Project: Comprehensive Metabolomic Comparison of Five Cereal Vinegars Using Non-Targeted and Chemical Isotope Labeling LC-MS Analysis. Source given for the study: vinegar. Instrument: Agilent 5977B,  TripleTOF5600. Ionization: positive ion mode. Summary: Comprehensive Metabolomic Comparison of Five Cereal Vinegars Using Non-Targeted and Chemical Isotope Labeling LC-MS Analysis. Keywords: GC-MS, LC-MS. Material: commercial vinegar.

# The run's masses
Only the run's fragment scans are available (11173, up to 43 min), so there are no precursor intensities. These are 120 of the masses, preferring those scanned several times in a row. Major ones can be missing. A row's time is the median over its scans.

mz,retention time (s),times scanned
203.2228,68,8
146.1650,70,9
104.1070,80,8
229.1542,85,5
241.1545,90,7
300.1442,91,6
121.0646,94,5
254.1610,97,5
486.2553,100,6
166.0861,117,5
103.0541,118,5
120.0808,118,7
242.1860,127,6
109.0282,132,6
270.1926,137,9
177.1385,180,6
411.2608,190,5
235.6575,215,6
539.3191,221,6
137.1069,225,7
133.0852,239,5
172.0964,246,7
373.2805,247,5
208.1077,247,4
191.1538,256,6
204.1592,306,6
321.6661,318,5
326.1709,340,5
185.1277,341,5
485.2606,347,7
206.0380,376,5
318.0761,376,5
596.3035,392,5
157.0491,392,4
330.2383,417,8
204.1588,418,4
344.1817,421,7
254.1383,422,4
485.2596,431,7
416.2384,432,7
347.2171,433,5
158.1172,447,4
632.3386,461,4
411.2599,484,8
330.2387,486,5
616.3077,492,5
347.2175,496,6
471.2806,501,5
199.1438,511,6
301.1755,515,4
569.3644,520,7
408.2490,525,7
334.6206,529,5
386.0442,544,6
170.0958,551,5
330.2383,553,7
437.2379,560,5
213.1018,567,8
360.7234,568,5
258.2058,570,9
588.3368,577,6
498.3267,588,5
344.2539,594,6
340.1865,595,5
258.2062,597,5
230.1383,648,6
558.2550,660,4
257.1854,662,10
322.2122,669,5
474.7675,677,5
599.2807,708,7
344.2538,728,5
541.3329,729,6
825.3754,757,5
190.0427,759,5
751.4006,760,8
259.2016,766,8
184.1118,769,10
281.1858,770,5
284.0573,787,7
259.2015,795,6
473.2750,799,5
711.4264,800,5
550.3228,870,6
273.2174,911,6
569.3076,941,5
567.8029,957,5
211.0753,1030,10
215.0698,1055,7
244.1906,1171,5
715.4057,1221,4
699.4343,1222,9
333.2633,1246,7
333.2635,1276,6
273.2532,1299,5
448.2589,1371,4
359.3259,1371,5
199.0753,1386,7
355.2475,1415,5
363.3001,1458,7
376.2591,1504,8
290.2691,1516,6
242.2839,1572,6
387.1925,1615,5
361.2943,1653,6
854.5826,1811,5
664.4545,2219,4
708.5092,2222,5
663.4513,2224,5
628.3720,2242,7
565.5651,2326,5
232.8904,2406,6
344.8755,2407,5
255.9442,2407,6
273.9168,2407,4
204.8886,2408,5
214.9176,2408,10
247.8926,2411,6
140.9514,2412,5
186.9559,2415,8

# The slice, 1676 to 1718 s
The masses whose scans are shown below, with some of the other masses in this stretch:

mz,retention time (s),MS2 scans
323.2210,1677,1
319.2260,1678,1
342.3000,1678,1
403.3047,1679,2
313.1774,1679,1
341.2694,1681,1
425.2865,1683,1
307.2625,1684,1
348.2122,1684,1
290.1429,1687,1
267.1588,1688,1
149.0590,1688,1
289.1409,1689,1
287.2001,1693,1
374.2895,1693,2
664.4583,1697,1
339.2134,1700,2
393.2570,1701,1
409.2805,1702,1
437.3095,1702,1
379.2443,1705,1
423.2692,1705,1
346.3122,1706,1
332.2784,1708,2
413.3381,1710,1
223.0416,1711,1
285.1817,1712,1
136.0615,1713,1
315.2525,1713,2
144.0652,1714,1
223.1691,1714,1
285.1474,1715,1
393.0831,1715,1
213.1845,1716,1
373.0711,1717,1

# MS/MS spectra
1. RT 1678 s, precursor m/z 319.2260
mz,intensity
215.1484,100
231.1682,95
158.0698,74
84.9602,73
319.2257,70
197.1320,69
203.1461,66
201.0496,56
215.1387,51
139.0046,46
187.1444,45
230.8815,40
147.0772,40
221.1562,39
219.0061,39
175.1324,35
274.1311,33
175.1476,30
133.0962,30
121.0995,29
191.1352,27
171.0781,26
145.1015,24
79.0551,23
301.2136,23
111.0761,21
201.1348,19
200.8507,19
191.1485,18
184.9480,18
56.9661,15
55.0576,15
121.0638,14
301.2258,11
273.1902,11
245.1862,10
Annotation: Tentative composition C20H31O3+. Some main peaks are unassigned, so the spectrum may be mixed.

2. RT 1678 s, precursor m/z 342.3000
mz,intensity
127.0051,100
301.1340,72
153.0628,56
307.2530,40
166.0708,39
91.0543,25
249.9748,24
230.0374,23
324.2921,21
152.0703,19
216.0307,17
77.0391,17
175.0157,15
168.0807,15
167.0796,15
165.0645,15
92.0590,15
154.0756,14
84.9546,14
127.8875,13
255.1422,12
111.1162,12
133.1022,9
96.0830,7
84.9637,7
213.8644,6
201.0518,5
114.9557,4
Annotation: Losses from the precursor: H2O to 324.2921. By mass alone: 133.1022 C10H13+, 111.1162 C8H15+, 91.0543 C7H7+, 77.0391 C6H5+.

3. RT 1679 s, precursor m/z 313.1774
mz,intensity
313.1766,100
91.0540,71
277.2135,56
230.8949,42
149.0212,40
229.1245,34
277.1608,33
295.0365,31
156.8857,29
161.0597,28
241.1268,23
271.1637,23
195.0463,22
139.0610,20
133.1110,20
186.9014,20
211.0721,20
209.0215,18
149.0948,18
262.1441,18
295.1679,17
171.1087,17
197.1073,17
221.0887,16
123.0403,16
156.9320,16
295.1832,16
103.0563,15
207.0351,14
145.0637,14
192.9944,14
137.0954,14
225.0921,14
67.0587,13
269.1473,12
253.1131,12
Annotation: Losses from the precursor: H2O to 295.1679. By mass alone: 91.0540 C7H7+.

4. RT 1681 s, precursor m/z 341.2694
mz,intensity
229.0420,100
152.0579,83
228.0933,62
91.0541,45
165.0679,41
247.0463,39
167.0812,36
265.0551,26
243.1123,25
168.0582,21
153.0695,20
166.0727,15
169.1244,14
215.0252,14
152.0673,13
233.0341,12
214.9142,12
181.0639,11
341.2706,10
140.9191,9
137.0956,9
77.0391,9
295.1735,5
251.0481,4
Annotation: By mass alone: 91.0541 C7H7+, 77.0391 C6H5+.

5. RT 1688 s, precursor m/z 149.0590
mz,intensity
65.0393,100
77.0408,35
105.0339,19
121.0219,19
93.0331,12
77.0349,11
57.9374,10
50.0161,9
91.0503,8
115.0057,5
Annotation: Composition C9H9O2+; not identified further.
Peak assignments: 65.0393 C5H5+; 93.0331 C6H5O+; 105.0339 C7H5O+

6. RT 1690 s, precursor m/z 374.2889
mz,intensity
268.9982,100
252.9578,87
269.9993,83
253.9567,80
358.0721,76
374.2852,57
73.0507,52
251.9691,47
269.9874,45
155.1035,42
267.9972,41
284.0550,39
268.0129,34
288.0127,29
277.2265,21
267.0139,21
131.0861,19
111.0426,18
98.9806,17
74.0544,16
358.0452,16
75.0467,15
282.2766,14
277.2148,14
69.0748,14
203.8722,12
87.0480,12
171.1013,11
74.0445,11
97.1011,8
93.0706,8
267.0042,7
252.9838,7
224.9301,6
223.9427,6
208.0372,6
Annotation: By mass alone: 131.0861 C10H11+, 97.1011 C7H13+, 93.0706 C7H9+.

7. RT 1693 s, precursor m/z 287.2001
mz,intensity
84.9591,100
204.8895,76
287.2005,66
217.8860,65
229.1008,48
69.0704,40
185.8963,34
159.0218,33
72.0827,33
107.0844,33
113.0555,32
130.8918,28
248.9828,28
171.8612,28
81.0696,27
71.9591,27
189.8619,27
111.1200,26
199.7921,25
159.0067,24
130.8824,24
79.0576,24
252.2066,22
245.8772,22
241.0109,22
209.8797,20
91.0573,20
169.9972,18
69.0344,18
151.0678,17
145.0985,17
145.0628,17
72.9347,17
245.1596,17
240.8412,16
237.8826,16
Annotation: Tentative composition C19H27O2+. Some main peaks are unassigned, so the spectrum may be mixed.

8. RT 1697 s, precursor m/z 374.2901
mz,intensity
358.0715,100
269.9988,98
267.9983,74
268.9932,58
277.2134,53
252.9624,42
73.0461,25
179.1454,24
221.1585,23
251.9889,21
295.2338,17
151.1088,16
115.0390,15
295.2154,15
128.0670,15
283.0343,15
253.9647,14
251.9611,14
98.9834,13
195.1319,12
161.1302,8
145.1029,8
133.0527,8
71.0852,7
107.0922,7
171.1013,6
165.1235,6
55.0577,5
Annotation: By mass alone: 115.0390 C5H7O3+, 71.0852 C5H11+.

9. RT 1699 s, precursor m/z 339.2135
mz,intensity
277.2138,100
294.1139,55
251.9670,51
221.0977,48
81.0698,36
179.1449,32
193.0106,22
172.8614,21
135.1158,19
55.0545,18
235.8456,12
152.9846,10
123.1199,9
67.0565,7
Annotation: By mass alone: 81.0698 C6H9+, 55.0545 C4H7+.

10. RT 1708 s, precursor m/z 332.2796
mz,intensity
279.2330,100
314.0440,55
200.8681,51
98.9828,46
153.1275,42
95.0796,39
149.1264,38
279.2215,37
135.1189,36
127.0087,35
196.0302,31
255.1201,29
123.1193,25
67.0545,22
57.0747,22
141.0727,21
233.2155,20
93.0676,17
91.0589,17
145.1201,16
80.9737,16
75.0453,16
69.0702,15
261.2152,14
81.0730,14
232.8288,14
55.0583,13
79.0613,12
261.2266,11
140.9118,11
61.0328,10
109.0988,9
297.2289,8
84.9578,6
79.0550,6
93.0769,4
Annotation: Tentative composition C18H38NO4+. Some main peaks are unassigned, so the spectrum may be mixed.

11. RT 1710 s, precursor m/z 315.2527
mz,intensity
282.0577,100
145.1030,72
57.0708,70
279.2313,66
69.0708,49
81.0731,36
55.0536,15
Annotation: Losses from the precursor: 2 H2O to 279.2313. By mass alone: 69.0708 C5H9+, 57.0708 C4H9+, 55.0536 C4H7+.

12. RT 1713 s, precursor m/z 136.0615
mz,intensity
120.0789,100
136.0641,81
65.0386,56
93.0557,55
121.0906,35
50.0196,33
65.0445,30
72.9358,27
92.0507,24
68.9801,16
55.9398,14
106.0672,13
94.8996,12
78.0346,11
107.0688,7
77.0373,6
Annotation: Losses from the precursor: HNCO to 93.0557. By mass alone: 65.0386 C5H5+.

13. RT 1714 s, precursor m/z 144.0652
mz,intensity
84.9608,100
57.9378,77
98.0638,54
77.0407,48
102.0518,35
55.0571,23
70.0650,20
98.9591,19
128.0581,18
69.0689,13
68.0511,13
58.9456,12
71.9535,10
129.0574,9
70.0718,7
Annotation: Likely formula C6H9NO3 ([M+H]+, ion C6H10NO3+). Some main peaks are unassigned, so the spectrum may be mixed.

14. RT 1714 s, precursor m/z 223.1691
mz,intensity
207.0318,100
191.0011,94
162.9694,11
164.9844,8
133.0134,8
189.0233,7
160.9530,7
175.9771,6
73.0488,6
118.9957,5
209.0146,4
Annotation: Tentative composition C14H23O2+. The call may need more than this one scan. Some main peaks are unassigned, so the spectrum may be mixed.

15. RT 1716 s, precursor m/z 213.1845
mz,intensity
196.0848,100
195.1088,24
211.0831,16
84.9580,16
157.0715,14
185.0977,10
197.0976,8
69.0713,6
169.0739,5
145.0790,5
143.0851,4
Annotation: Tentative composition C13H25O2+. Some main peaks are unassigned, so the spectrum may be mixed.

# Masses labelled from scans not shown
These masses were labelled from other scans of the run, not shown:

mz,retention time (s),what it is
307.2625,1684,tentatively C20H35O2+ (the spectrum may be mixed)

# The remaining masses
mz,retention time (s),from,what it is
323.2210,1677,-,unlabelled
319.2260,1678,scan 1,tentatively C20H31O3+ (the spectrum may be mixed)
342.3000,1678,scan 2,unlabelled
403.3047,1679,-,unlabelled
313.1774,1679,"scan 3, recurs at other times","unlabelled (perhaps background, or a peak's tail)"
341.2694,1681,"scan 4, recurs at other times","unlabelled (perhaps background, or a peak's tail)"
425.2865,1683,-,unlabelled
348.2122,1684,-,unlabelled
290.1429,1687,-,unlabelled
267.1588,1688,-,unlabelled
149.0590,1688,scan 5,C9H9O2+
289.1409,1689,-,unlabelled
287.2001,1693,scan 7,tentatively C19H27O2+ (the spectrum may be mixed)
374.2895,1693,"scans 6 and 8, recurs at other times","unlabelled (perhaps background, or a peak's tail)"
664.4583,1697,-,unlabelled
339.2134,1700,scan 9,unlabelled
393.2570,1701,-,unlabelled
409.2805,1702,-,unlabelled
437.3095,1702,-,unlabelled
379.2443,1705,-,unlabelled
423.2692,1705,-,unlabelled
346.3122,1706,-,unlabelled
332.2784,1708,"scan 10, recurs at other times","tentatively C18H38NO4+ (the spectrum may be mixed) (perhaps background, or a peak's tail)"
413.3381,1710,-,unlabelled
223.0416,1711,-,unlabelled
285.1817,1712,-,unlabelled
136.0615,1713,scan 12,unlabelled
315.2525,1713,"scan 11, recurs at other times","unlabelled (perhaps background, or a peak's tail)"
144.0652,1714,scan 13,probably C6H9NO3 [M+H]+ (the spectrum may be mixed)
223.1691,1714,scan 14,tentatively C14H23O2+ (the spectrum may be mixed)
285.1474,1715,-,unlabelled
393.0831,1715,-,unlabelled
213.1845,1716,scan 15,tentatively C13H25O2+ (the spectrum may be mixed)
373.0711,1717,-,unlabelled